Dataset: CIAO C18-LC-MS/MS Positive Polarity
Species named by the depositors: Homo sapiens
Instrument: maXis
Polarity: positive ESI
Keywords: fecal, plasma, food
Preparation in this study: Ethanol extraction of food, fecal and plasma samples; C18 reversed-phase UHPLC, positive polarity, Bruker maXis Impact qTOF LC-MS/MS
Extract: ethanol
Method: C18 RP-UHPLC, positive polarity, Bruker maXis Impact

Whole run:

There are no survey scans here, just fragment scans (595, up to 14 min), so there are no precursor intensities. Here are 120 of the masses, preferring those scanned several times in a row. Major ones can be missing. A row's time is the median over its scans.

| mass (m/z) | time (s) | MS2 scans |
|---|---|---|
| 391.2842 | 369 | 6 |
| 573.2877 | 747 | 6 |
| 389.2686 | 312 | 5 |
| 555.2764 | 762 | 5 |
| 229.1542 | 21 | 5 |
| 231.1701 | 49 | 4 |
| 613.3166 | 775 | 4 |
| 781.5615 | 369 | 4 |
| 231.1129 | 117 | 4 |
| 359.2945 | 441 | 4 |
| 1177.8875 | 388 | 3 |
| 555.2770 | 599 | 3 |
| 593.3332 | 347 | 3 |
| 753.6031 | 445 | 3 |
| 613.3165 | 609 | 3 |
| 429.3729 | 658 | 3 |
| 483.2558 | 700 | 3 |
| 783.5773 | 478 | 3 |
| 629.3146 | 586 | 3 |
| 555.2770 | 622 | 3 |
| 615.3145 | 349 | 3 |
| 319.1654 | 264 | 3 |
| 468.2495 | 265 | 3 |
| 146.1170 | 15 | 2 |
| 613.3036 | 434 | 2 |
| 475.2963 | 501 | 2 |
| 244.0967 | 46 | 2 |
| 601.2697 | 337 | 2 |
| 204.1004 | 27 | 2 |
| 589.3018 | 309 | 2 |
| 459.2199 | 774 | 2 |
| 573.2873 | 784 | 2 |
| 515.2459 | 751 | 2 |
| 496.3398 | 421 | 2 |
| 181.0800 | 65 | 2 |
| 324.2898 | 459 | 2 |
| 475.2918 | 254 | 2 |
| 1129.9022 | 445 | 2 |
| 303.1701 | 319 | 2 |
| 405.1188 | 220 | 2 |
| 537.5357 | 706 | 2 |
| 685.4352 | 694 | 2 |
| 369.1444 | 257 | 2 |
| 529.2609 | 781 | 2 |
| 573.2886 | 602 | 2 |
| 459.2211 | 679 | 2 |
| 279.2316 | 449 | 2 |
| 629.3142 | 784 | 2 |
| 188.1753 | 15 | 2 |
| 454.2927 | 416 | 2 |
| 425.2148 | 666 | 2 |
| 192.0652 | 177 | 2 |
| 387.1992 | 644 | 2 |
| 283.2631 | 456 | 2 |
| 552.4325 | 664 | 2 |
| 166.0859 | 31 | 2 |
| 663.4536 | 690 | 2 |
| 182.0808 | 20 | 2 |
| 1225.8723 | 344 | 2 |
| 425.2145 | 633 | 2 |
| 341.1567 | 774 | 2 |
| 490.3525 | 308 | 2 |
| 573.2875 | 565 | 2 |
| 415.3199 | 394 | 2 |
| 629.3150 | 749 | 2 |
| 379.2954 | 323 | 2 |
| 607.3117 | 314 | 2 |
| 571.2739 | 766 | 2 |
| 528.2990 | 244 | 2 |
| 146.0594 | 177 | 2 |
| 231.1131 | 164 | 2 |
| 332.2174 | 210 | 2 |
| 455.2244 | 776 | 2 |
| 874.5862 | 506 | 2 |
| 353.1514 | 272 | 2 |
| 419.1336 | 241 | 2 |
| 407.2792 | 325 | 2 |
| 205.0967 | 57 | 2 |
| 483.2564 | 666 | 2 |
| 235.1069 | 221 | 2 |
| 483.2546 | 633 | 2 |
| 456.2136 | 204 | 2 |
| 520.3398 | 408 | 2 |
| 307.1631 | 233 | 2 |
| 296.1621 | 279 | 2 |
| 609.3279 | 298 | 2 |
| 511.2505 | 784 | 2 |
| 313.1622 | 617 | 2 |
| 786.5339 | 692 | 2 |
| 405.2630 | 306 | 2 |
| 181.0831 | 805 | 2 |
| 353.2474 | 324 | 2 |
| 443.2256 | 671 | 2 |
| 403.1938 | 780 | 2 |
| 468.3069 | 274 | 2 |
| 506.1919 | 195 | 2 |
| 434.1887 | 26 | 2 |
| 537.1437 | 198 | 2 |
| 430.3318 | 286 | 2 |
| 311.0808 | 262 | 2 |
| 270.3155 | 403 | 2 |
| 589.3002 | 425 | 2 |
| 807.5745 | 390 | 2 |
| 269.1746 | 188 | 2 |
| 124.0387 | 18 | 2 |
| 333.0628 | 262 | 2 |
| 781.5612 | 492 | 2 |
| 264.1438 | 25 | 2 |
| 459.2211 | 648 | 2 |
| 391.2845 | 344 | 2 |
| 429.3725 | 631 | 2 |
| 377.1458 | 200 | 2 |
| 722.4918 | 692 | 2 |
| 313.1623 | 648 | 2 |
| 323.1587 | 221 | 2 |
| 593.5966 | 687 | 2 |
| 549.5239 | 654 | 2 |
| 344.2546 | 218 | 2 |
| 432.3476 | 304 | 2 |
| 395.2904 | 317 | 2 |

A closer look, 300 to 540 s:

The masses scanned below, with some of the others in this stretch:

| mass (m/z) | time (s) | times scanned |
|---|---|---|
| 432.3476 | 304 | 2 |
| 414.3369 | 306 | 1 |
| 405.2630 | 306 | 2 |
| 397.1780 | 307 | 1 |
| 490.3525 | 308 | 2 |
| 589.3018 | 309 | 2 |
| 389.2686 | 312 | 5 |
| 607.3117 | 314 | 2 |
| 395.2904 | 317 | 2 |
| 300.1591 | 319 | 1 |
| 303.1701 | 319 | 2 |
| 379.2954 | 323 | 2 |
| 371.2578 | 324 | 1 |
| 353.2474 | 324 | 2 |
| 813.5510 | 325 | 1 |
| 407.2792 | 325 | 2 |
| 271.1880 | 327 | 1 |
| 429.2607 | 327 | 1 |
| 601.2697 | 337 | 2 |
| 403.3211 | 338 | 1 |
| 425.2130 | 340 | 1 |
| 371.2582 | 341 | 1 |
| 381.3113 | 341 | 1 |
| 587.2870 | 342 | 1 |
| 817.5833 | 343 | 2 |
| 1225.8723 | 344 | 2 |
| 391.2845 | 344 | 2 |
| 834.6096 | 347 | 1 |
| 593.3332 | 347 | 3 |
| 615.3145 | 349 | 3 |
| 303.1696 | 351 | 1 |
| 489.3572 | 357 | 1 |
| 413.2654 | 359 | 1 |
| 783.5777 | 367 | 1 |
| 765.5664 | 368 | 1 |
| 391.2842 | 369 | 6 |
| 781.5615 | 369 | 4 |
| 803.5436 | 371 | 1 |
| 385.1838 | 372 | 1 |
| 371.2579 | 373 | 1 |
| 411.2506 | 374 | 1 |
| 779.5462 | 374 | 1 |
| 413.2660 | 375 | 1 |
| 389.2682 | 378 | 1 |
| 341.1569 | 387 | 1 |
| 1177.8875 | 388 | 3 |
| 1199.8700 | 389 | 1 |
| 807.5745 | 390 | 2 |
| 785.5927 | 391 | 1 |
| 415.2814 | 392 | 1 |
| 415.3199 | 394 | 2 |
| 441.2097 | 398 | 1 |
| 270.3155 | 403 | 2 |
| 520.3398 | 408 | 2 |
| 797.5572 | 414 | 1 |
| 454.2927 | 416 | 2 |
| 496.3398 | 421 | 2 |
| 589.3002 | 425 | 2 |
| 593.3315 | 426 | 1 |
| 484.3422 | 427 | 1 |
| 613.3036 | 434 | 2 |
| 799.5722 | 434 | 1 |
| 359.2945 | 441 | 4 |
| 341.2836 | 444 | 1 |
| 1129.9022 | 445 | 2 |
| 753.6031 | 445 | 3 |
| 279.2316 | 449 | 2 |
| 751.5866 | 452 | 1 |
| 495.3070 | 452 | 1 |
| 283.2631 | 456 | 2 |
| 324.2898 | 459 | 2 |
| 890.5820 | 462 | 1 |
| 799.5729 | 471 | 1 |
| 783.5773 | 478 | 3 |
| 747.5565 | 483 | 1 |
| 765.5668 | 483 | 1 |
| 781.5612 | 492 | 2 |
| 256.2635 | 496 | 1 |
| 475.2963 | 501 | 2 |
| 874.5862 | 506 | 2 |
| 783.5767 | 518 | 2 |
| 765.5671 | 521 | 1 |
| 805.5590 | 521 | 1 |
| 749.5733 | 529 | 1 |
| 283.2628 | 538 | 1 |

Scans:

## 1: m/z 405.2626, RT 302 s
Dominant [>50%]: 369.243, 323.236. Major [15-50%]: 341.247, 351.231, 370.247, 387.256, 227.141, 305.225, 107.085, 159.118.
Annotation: Composition C24H37O5+; not identified further. Class: Steroids and steroid derivatives.
Peaks:
- 351.231 = C24H31O2+ (3 H2O lost)
- 341.247 = C23H33O2+ (CH2O2 + H2O lost)
- 323.236 = C23H31O+
- 305.225 = C23H29+
- 227.141 = C16H19O+
- 107.085 = C8H11+

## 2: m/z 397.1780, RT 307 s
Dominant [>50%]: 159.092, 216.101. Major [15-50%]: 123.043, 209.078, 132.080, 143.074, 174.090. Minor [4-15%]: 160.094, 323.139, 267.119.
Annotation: Small ions: 132.080 C9H10N+. No formula scored well. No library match.

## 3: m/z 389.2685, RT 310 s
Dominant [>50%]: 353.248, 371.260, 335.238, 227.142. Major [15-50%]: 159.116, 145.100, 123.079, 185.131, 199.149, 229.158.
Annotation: Composition C24H37O4+; not identified further. Class: Steroids and steroid derivatives.
Candidates, with the chance of each:
- 3-Dehydrocholic acid, CC(CCC(=O)O)C1CCC2C3C(O)CC4CC(=O)CCC4(C)C3CC(O)C12C as [M+H-H2O]+ (15%)
- 3,12-Diketocholanic acid, CC(CCC(=O)O)C1CCC2C3CCC4CC(=O)CCC4(C)C3CC(=O)C12C as [M+H]+ (7%)
- CC(CCC(=O)O)C1CCC2C3C(O)CC4(O)CC(O)CCC4(C)C3CC(O)C12C as [M+H-2H2O]+ (5%)
- CC(CCC(=O)O)C1CCC2C3C(O)C(O)C4CC(O)CCC4(C)C3CC(O)C12C as [M+H-2H2O]+ (4%)
- 1beta-Hydroxycholic acid, CC(CCC(=O)O)C1CCC2C3C(O)CC4CC(O)CC(O)C4(C)C3CC(O)C12C as [M+H-2H2O]+ (4%)
- not listed (65%)
Peaks:
- 229.158 = C16H21O+
- 227.142 = C16H19O+
- 185.131 = C14H17+
- 159.116 = C12H15+
- 145.100 = C11H13+

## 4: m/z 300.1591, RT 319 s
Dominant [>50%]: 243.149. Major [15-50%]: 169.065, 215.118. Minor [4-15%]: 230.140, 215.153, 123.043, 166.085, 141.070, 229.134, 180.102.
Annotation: Ion formula probably C18H22NO3+. Much of the strong signal is not assigned to this ion.

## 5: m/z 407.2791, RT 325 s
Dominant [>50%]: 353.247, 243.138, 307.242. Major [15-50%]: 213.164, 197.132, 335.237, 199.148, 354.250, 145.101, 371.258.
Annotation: C24H38O5, seen as [M+H]+. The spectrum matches 3-alpha-7-beta-12-keto, CC(CCC(=O)O)C1CCC2C3C(O)CC4CC(O)CCC4(C)C3CC(=O)C12C (MSI level 2). Compound class: Lipids and lipid-like molecules > Steroids and steroid derivatives.
Peaks:
- 371.258 = C24H35O3+ (2 H2O lost)
- 353.247 = C24H33O2+ (3 H2O lost)
- 335.237 = C24H31O+
- 307.242 = C23H31+
- 213.164 = C16H21+
- 199.148 = C15H19+
- 197.132 = C15H17+
- 145.101 = C11H13+

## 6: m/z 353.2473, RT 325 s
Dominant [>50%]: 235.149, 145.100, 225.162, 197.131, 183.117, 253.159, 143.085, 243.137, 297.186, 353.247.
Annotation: Composition C24H33O2+; not identified further. Class: Steroids and steroid derivatives. Possibly formed in the source.
Peaks:
- 353.247 = C24H33O2+ (precursor)
- 253.159 = C18H21O+
- 243.137 = C16H19O2+
- 225.162 = C17H21+
- 197.131 = C15H17+
- 183.117 = C14H15+
- 145.100 = C11H13+
- 143.085 = C11H11+

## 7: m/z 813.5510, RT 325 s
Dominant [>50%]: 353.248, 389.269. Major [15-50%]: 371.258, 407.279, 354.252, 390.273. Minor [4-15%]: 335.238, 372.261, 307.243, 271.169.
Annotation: Appears at about the same time as scan 5, and the two masses fit one molecule, C24H38O5, as [M+H]+ there and [2M+H]+ here. The ion is then C48H77O10+.

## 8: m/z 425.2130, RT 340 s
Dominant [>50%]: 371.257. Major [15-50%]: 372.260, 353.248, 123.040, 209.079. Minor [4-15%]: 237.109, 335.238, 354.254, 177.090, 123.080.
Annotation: No formula scored well. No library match.

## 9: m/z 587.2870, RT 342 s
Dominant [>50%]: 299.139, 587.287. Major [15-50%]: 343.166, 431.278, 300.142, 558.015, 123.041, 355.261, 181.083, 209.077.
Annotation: Ion formula probably C33H39N4O6+. Class: Tetrapyrroles and derivatives.
Peaks:
- 587.287 = C33H39N4O6+ (precursor)
- 431.278 = C27H35N4O+
- 343.166 = C22H21N3O+•
- 299.139 = C17H19N2O3+
- 181.083 = C8H11N3O2+•

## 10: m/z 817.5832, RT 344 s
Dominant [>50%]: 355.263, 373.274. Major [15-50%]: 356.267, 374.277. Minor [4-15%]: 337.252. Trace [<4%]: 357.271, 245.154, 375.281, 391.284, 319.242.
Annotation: Ion formula probably C48H81O10+. A better scan would help confirm this.

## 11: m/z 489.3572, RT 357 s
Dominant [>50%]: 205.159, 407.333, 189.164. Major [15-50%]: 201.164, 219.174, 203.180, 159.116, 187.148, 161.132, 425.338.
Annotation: Ion formula probably C30H49O5+. The call may need more than this one scan.

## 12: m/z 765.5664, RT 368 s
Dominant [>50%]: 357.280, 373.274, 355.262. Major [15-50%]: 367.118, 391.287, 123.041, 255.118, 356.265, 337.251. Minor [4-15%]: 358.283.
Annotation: Ion formula probably C48H77O7+.

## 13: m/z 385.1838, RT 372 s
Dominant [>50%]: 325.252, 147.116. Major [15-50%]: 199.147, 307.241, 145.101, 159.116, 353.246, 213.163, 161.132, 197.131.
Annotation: Small ions: 161.132 C12H17+, 159.116 C12H15+, 147.116 C11H15+, 145.101 C11H13+. No formula scored well. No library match.

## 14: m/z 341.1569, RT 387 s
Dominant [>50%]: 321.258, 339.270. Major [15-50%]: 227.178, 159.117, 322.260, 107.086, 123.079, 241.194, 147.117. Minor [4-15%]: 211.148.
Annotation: Small ions: 147.117 C11H15+, 107.086 C8H11+. No formula scored well. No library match.

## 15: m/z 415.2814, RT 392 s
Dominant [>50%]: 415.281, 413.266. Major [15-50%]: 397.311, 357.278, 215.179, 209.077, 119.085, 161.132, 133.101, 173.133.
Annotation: Composition C24H40NaO4+; not identified further. Class: Steroids and steroid derivatives.
Peaks:
- 415.281 = C24H40NaO4+ (precursor)
- 357.278 = C24H37O2+
- 215.179 = C16H23+
- 161.132 = C12H17+
- 133.101 = C10H13+
- 119.085 = C9H11+

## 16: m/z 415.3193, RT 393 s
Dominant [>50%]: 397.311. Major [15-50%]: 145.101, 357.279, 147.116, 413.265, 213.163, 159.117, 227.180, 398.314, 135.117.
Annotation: Composition C27H43O3+; not identified further. A better scan would help confirm this.

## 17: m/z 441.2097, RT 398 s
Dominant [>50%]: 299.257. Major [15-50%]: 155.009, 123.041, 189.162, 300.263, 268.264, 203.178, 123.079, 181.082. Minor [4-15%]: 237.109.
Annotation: No formula scored well. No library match.

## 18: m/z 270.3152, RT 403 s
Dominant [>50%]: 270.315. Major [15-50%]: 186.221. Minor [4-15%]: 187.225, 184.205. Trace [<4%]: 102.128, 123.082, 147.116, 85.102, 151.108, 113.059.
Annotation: Composition C18H40N+; not identified further. Class: Organonitrogen compounds. A better scan would help confirm this.
Peaks:
- 270.315 = C18H40N+ (precursor)
- 186.221 = C12H28N+ (C6H12 lost)
- 184.205 = C12H26N+ (C6H14 lost)
- 102.128 = C6H16N+

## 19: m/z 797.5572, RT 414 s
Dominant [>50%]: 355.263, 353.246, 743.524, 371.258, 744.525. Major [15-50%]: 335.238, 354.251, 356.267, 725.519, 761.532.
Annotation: Ion formula probably C48H77O9+.
Candidates for C48H76O9 [M+H]+, with the chance of each:
- CC(CCC(=O)OC1CCC2(C)C(C1)CC(O)C1C2CC(O)C2(C)C(C(C)CCC(=O)O)CCC12)C1CCC2C3C(=O)CC4CC(O)CCC4(C)C3CC(O)C12C (in silico) (19%)
- not listed (81%)
Peaks:
- 761.532 = C48H73O7+ (2 H2O lost)
- 743.524 = C48H71O6+ (3 H2O lost)
- 371.258 = C24H35O3+
- 355.263 = C24H35O2+
- 353.246 = C24H33O2+

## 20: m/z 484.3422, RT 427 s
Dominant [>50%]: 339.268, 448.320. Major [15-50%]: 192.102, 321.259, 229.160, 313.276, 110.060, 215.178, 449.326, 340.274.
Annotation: C30H46NO4+; most likely C30H45NO4 as [M+H]+. No structure assigned. Class: Steroids and steroid derivatives.
Candidates for C30H45NO4 [M+H]+, with the chance of each:
- CC(CCC(=O)Nc1ccccc1O)C1CCC2C3CCC4CC(O)CCC4(C)C3CC(O)C12C (in silico) (13%)
- not listed (87%)
Peaks:
- 448.320 = C30H42NO2+ (2 H2O lost)
- 313.276 = C22H35N+•
- 215.178 = C16H23+
- 192.102 = C11H14NO2+
- 110.060 = C6H8NO+

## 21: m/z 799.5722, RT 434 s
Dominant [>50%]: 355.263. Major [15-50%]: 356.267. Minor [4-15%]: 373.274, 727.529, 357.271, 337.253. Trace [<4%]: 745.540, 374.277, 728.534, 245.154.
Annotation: Ion formula probably C48H79O9+.

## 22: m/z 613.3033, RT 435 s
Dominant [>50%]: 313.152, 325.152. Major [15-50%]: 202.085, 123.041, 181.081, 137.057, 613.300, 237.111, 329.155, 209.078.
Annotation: No formula scored well. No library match.

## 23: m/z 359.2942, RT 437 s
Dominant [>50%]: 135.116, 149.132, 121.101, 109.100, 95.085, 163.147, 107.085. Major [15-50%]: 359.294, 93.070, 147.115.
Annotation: [M+H-H2O]+ of C24H40O3; best candidate, uncertain: Lithocholic acid, CC(CCC(=O)O)C1CCC2C3CCC4CC(O)CCC4(C)C3CCC12C. Class: Steroids and steroid derivatives.
Candidates for C24H40O3 [M+H-H2O]+, with the chance of each:
- Lithocholic acid, CC(CCC(=O)O)C1CCC2C3CCC4CC(O)CCC4(C)C3CCC12C (59%)
- CC(CCC(=O)O)C1CCC2C3CCC4CCCC(O)C4(C)C3CCC12C (4%)
- 7alpha-Hydroxy-5beta-cholan-24-oic Acid, CC(CCC(=O)O)C1CCC2C3C(O)CC4CCCCC4(C)C3CCC12C (3%)
- not listed (34%)
Peaks:
- 359.294 = C24H39O2+ (precursor)
- 163.147 = C12H19+
- 149.132 = C11H17+
- 147.115 = C11H15+
- 135.116 = C10H15+
- 121.101 = C9H13+
- 109.100 = C8H13+
- 107.085 = C8H11+
- 95.085 = C7H11+
- 93.070 = C7H9+

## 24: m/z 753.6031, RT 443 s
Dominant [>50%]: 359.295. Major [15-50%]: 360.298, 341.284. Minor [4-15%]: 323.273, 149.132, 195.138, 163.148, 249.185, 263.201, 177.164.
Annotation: Elutes with scan 23, and together they fit one molecule, C24H40O3, as [M+H-H2O]+ there and [2M+H]+ here. The ion is then C48H81O6+.

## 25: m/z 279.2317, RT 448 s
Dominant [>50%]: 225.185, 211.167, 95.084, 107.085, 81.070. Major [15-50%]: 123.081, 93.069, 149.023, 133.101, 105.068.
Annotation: Composition C18H31O2+; not identified further.

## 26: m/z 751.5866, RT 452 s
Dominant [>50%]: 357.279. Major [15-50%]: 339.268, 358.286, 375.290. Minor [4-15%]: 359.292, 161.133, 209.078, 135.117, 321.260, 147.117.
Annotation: Tentatively CC(CCC(=O)O)C1CCC2C3CCC4CC(OC(=O)CCC(C)C5CCC6C7C(O)CC8CC(O)CCC8(C)C7CCC56C)CCC4(C)C3CCC12C or a related isomer (C48H78O6, [M+H]+). Class: Steroids and steroid derivatives.
Candidates for C48H78O6 [M+H]+, with the chance of each:
- CC(CCC(=O)O)C1CCC2C3CCC4CC(OC(=O)CCC(C)C5CCC6C7C(O)CC8CC(O)CCC8(C)C7CCC56C)CCC4(C)C3CCC12C (16%)
- CC(CCC(=O)OC1CCC2(C)C(CCC3C2CC(O)C2(C)C(C(C)CCC(=O)O)CCC32)C1)C1CCC2C3CCC4CC(O)CCC4(C)C3CCC12C (9%)
- CC(CCC(=O)OC1CCC2(C)C(C1)CC(O)C1C2CCC2(C)C(C(C)CCC(=O)O)CCC12)C1CCC2C3CCC4CC(O)CCC4(C)C3CCC12C (in silico) (4%)
- CC(CCC(=O)OC1CCC2(C)C(C1)CC(O)C1C2CCC2(C)C(C(C)CCC(=O)O)CCC12)C1CCC2C3C(O)CC4CCCCC4(C)C3CCC12C (4%)
- CC(CCC(=O)O)C1CCC2C3CCC4CC(OC(=O)CCC(C)C5CCC6C7CCC8CC(O)CCC8(C)C7CC(O)C56C)CCC4(C)C3CCC12C (4%)
- not listed (63%)
Peaks:
- 359.292 = C24H39O2+
- 358.286 = C24H38O2+•
- 357.279 = C24H37O2+
- 339.268 = C24H35O+
- 147.117 = C11H15+
- 135.117 = C10H15+

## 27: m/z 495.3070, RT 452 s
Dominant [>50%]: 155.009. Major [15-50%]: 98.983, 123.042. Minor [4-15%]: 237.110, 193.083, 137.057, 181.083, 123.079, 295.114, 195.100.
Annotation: C24H48O8P+; most likely C24H47O8P as [M+H]+. No structure assigned. Class: Glycerophospholipids. A better scan would help confirm this.
Peaks:
- 195.100 = C11H15O3+
- 155.009 = C3H8O5P+
- 98.983 = H4O4P+

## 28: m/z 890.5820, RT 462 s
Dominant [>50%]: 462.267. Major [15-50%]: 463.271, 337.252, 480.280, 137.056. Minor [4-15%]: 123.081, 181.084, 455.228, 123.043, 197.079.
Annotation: No formula scored well. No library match.

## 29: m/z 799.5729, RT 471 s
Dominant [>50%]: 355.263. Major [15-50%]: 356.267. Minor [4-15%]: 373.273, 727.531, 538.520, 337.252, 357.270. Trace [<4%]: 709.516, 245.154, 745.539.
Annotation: Tentatively CC(CCC(=O)OC1CCC2(C)C(C1)CC(O)C1C2CC(O)C2(C)C(C(C)CCC(=O)O)CCC12)C1CCC2C3C(O)CC4CC(O)CCC4(C)C3CC(O)C12C or a related isomer (C48H78O9, [M+H]+).
Candidates for C48H78O9 [M+H]+, with the chance of each:
- CC(CCC(=O)OC1CCC2(C)C(C1)CC(O)C1C2CC(O)C2(C)C(C(C)CCC(=O)O)CCC12)C1CCC2C3C(O)CC4CC(O)CCC4(C)C3CC(O)C12C (22%)
- CC(CCC(=O)OC(=O)CCC(C)C1CCC2C3C(O)CC4CC(O)CCC4(C)C3CC(O)C12C)C1CCC2C3C(O)CC4CC(O)CCC4(C)C3CC(O)C12C (22%)
- not listed (56%)
Peaks:
- 373.273 = C24H37O3+
- 355.263 = C24H35O2+
- 337.252 = C24H33O+

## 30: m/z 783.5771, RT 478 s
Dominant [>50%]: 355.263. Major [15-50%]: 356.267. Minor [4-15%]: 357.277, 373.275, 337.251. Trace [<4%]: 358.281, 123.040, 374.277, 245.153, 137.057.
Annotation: Ion formula probably C48H79O8+. The call may need more than this one scan.

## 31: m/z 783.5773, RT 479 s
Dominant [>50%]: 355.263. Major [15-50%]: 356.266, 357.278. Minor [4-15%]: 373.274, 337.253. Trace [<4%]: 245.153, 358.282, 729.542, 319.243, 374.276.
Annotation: Tentatively CC(CCC(=O)O)C1CCC2C3C(O)CC4CC(OC(=O)CCC(C)C5CCC6C7C(O)CC8CC(O)CCC8(C)C7CC(O)C56C)CCC4(C)C3CCC12C or a related isomer (C48H78O8, [M+H]+).
Candidates for C48H78O8 [M+H]+, with the chance of each:
- CC(CCC(=O)O)C1CCC2C3C(O)CC4CC(OC(=O)CCC(C)C5CCC6C7C(O)CC8CC(O)CCC8(C)C7CC(O)C56C)CCC4(C)C3CCC12C (25%)
- CC(CCC(=O)OC1CCC2(C)C(C1)CC(O)C1C2CC(O)C2(C)C(C(C)CCC(=O)O)CCC12)C1CCC2C3CCC4CC(O)CCC4(C)C3CC(O)C12C (12%)
- CC(CCC(=O)OC1CCC2(C)C(C1)CC(O)C1C2CC(O)C2(C)C(C(C)CCC(=O)O)CCC12)C1CCC2C3C(O)CC4CC(O)CCC4(C)C3CCC12C (7%)
- not listed (56%)
Peaks:
- 357.278 = C24H37O2+
- 355.263 = C24H35O2+

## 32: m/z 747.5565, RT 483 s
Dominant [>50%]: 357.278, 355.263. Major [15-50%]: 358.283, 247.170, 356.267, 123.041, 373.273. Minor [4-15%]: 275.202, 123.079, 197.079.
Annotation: Comes out with scan 31, and the two masses fit one molecule, C48H78O8, as [M+H]+ there and [M+H-2H2O]+ here. That would make the ion C48H75O6+.
Peaks:
- 373.273 = C24H37O3+
- 357.278 = C24H37O2+
- 355.263 = C24H35O2+
- 197.079 = C10H13O4+

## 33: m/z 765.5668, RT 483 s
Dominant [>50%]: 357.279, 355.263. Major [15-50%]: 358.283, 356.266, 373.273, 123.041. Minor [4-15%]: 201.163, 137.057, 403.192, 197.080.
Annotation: Ion formula probably C48H77O7+. Class: Steroids and steroid derivatives.
Peaks:
- 373.273 = C24H37O3+
- 357.279 = C24H37O2+
- 355.263 = C24H35O2+
- 201.163 = C15H21+
- 197.080 = C10H13O4+

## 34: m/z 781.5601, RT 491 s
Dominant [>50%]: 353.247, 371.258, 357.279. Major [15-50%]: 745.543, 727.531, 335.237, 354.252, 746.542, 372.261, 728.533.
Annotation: C48H77O8+; most likely C48H76O8 as [M+H]+. No structure assigned.

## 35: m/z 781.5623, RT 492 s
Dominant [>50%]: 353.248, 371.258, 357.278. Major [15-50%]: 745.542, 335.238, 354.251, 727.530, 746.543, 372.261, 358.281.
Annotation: C48H77O8+; most likely C48H76O8 as [M+H]+. No structure assigned.

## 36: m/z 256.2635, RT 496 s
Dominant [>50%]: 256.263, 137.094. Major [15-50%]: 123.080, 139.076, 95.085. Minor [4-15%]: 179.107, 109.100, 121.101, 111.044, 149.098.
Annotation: Ion formula probably C16H34NO+. A better scan would help confirm this.

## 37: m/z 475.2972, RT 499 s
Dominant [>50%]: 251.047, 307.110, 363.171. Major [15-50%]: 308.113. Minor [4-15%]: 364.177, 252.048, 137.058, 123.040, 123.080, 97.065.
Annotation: C28H44O4P+; most likely C28H43O4P as [M+H]+. No structure assigned.

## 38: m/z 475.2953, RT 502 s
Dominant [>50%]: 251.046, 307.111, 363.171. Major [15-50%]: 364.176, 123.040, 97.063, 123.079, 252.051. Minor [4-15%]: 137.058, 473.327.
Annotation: Ion formula probably C28H44O4P+. A better scan would help confirm this.
Candidates for C28H43O4P [M+H]+, with the chance of each:
- CC(C)(C)CC(C)(C)c1ccc(OP(=O)(O)Oc2ccc(C(C)(C)CC(C)(C)C)cc2)cc1 (18%)
- bis(4-tert-butylphenyl) 2-ethylhexyl phosphate, CCCCC(CC)COP(=O)(Oc1ccc(C(C)(C)C)cc1)Oc1ccc(C(C)(C)C)cc1 (16%)
- bis(2,4-ditert-butylphenyl) hydrogen phosphate, CC(C)(C)c1ccc(OP(=O)(O)Oc2ccc(C(C)(C)C)cc2C(C)(C)C)c(C(C)(C)C)c1 (6%)
- bis(4-octylphenyl) hydrogen phosphate, CCCCCCCCc1ccc(OP(=O)(O)Oc2ccc(CCCCCCCC)cc2)cc1 (3%)
- CC(C)(C)CC(C)(C)c1ccccc1OP(=O)(O)Oc1ccccc1C(C)(C)CC(C)(C)C (3%)
- not listed (54%)
Peaks:
- 363.171 = C20H28O4P+
- 251.046 = C12H12O4P+
- 97.063 = C6H9O+

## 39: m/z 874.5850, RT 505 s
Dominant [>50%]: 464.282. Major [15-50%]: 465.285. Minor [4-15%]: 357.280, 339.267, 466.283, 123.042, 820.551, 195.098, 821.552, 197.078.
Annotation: C50H84NO9S+; most likely C50H83NO9S as [M+H]+. No structure assigned. Class: Steroids and steroid derivatives.
Candidates for C50H83NO9S [M+H]+, with the chance of each:
- CC(CCC(=O)OC1CCC2(C)C(CCC3C2CC(O)C2(C)C(C(C)CCC(=O)NCCS(=O)(=O)O)CCC32)C1)C1CCC2C3C(O)CC4CC(O)CCC4(C)C3CCC12C (21%)
- CC(CCC(=O)OC1CCC2(C)C(C1)CC(O)C1C2CCC2(C)C(C(C)CCC(=O)NCCS(=O)(=O)O)CCC12)C1CCC2C3C(O)CC4CC(O)CCC4(C)C3CCC12C (15%)
- CC(CCC(=O)OC1CCC2(C)C(CCC3C2CC(O)C2(C)C(C(C)CCC(=O)NCCS(=O)(=O)O)CCC32)C1)C1CCC2C3CCC4CC(O)CCC4(C)C3CC(O)C12C (in silico) (4%)
- CC(CCC(=O)OC1CC2CC(O)CCC2(C)C2CCC3(C)C(C(C)CCC(=O)NCCS(=O)(=O)O)CCC3C12)C1CCC2C3C(O)CC4CC(O)CCC4(C)C3CCC12C (3%)
- not listed (57%)
Peaks:
- 820.551 = C50H78NO6S+ (3 H2O lost)
- 357.280 = C21H41O2S+
- 339.267 = C24H35O+

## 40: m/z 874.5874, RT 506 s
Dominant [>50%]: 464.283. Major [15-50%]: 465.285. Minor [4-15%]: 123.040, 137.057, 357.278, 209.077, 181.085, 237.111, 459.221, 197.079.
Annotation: C50H84NO9S+; most likely C50H83NO9S as [M+H]+. No structure assigned. Class: Steroids and steroid derivatives. A better scan would help confirm this.
Candidates for C50H83NO9S [M+H]+, with the chance of each:
- CC(CCC(=O)OC1CCC2(C)C(CCC3C2CC(O)C2(C)C(C(C)CCC(=O)NCCS(=O)(=O)O)CCC32)C1)C1CCC2C3C(O)CC4CC(O)CCC4(C)C3CCC12C (17%)
- CC(CCC(=O)OC1CCC2(C)C(C1)CC(O)C1C2CCC2(C)C(C(C)CCC(=O)NCCS(=O)(=O)O)CCC12)C1CCC2C3C(O)CC4CC(O)CCC4(C)C3CCC12C (13%)
- CC(CCC(=O)OC1CCC2(C)C(CCC3C2CC(O)C2(C)C(C(C)CCC(=O)NCCS(=O)(=O)O)CCC32)C1)C1CCC2C3CCC4CC(O)CCC4(C)C3CC(O)C12C (in silico) (3%)
- not listed (67%)
Peaks:
- 357.278 = C24H37O2+
- 237.111 = C13H17O4+
- 197.079 = C10H13O4+
- 181.085 = C10H13O3+

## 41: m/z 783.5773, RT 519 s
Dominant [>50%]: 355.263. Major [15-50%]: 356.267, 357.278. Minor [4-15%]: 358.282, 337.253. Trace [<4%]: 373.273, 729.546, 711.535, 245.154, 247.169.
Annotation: Ion formula probably C48H79O8+.

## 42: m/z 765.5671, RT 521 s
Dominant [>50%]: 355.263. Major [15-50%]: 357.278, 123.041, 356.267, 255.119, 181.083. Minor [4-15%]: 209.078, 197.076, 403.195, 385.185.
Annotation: Ion formula probably C48H77O7+. Another ion of the same compound would help confirm this.
Peaks:
- 357.278 = C24H37O2+
- 355.263 = C24H35O2+

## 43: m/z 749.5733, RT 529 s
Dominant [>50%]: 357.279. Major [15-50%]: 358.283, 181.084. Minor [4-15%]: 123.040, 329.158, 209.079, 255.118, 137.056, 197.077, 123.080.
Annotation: No formula scored well. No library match.

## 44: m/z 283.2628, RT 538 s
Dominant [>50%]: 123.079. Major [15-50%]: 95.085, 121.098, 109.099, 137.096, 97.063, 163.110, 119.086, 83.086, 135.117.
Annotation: Composition C18H35O2+; not identified further.

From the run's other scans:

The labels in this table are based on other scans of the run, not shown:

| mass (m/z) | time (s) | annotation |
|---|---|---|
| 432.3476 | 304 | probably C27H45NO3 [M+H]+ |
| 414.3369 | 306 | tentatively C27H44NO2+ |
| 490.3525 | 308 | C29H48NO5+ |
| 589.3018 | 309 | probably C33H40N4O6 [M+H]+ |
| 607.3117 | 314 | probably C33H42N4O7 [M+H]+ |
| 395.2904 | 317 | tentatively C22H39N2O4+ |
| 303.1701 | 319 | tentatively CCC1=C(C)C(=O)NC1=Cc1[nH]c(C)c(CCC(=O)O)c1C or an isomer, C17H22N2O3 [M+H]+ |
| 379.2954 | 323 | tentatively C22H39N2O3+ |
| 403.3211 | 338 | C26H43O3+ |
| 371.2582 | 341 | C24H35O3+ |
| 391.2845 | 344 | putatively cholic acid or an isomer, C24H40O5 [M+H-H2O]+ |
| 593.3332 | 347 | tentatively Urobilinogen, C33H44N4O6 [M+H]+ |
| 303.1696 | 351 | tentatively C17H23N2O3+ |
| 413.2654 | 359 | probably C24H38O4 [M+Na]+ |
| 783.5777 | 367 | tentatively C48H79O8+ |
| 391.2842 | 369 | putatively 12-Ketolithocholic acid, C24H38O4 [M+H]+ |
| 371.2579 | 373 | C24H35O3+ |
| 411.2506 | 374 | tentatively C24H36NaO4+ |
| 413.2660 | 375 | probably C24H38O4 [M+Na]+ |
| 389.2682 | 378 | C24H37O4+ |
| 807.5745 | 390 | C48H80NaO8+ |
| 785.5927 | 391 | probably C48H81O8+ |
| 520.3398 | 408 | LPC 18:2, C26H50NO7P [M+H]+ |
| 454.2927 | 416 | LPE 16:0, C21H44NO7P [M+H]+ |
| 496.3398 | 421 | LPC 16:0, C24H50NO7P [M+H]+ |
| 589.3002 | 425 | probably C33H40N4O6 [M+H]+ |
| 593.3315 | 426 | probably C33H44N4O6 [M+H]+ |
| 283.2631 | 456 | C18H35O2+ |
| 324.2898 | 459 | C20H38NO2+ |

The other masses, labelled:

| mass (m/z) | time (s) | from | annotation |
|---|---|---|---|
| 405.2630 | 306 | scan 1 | C24H37O5+ |
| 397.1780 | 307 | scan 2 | no label |
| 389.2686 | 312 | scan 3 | C24H37O4+ |
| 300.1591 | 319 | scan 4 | tentatively C18H22NO3+ (the spectrum may be mixed) |
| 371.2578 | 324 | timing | probably [M+H-2H2O]+ of the molecule that gives 407.2792 (putatively 3-alpha-7-beta-12-keto) |
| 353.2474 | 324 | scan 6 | C24H33O2+ |
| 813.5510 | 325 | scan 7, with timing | probably [2M+H]+ of the molecule that gives 407.2792 (putatively 3-alpha-7-beta-12-keto) |
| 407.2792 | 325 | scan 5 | putatively 3-alpha-7-beta-12-keto, C24H38O5 [M+H]+ |
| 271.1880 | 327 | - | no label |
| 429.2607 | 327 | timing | probably [M+Na]+ of the molecule that gives 407.2792 (putatively 3-alpha-7-beta-12-keto) |
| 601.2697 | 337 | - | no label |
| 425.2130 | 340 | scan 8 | no label |
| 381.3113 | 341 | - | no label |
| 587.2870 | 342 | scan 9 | tentatively C33H39N4O6+ |
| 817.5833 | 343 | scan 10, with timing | probably [2M+H]+ of the molecule that gives 391.2845 (putatively cholic acid or an isomer) |
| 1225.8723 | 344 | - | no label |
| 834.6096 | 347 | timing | probably [2M+NH4]+ of the molecule that gives 391.2845 (putatively cholic acid or an isomer) |
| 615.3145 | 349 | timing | probably [M+Na]+ of the molecule that gives 593.3332 (tentatively Urobilinogen) |
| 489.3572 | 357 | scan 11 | tentatively C30H49O5+ |
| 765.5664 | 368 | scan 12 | tentatively C48H77O7+ |
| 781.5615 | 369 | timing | probably [2M+H]+ of the molecule that gives 391.2842 (putatively 12-Ketolithocholic acid) |
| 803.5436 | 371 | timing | probably [2M+Na]+ of the molecule that gives 391.2842 (putatively 12-Ketolithocholic acid) |
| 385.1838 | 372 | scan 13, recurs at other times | no label (perhaps background, or a peak's tail) |
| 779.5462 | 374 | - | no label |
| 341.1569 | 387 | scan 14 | no label |
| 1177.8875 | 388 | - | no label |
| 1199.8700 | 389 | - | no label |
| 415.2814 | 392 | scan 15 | C24H40NaO4+ |
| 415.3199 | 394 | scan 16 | probably C27H43O3+ |
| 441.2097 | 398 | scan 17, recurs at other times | no label (perhaps background, or a peak's tail) |
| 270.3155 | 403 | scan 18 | probably C18H40N+ |
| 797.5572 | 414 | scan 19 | tentatively C48H77O9+ |
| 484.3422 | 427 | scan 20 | probably C30H45NO4 [M+H]+ |
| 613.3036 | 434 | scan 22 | no label |
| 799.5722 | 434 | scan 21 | tentatively C48H79O9+ |
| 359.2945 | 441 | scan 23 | tentatively Lithocholic acid, C24H40O3 [M+H-H2O]+ |
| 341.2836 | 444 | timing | probably [M+H-2H2O]+ of the molecule that gives 359.2945 (tentatively Lithocholic acid) |
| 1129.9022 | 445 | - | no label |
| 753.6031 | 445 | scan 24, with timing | probably [2M+H]+ of the molecule that gives 359.2945 (tentatively Lithocholic acid) |
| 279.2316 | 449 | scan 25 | probably C18H31O2+ |
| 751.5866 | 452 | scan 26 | tentatively CC(CCC(=O)O)C1CCC2C3CCC4CC(OC(=O)CCC(C)C5CCC6C7C(O)CC8CC(O)CCC8(C)C7CCC56C)CCC4(C)C3CCC12C or an isomer, C48H78O6 [M+H]+ |
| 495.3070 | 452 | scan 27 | probably C24H47O8P [M+H]+ |
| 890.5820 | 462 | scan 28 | no label |
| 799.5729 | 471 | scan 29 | tentatively CC(CCC(=O)OC1CCC2(C)C(C1)CC(O)C1C2CC(O)C2(C)C(C(C)CCC(=O)O)CCC12)C1CCC2C3C(O)CC4CC(O)CCC4(C)C3CC(O)C12C or an isomer, C48H78O9 [M+H]+ |
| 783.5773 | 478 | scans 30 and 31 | tentatively CC(CCC(=O)O)C1CCC2C3C(O)CC4CC(OC(=O)CCC(C)C5CCC6C7C(O)CC8CC(O)CCC8(C)C7CC(O)C56C)CCC4(C)C3CCC12C or an isomer, C48H78O8 [M+H]+ |
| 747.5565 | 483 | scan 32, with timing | probably [M+H-2H2O]+ of the molecule that gives 783.5773 (C48H78O8) |
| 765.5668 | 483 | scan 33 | tentatively C48H77O7+ |
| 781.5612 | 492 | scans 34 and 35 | probably C48H76O8 [M+H]+ |
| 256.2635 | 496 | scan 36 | tentatively C16H34NO+ |
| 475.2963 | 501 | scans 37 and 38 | probably C28H43O4P [M+H]+ |
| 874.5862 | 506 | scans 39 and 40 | probably C50H83NO9S [M+H]+ |
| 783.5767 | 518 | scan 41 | tentatively C48H79O8+ |
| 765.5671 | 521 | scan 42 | tentatively C48H77O7+ |
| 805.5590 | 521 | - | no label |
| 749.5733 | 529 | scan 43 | no label |
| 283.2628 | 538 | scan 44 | probably C18H35O2+ |

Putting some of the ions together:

- At 325 s, 4 masses probably come from one molecule, putatively 3-alpha-7-beta-12-keto (C24H38O5): 407.2792 [M+H]+, 429.2607 [M+Na]+, 371.2578 [M+H-2H2O]+ and 813.5510 [2M+H]+.
- At 344 s, 3 masses probably come from one molecule, putatively cholic acid or an isomer (C24H40O5): 391.2845 [M+H-H2O]+, 817.5833 [2M+H]+ and 834.6096 [2M+NH4]+.
- At 347 s, 2 masses probably come from one molecule, tentatively Urobilinogen (C33H44N4O6): 593.3332 [M+H]+ and 615.3145 [M+Na]+.
- At 369 s, 3 masses probably come from one molecule, putatively 12-Ketolithocholic acid (C24H38O4): 391.2842 [M+H]+, 781.5615 [2M+H]+ and 803.5436 [2M+Na]+.
- At 441 s, 3 masses probably come from one molecule, tentatively Lithocholic acid (C24H40O3): 359.2945 [M+H-H2O]+, 341.2836 [M+H-2H2O]+ and 753.6031 [2M+H]+.
- At 478 s, 2 masses probably come from one molecule, tentatively CC(CCC(=O)O)C1CCC2C3C(O)CC4CC(OC(=O)CCC(C)C5CCC6C7C(O)CC8CC(O)CCC8(C)C7CC(O)C56C)CCC4(C)C3CCC12C or an isomer (C48H78O8): 783.5773 [M+H]+ and 747.5565 [M+H-2H2O]+.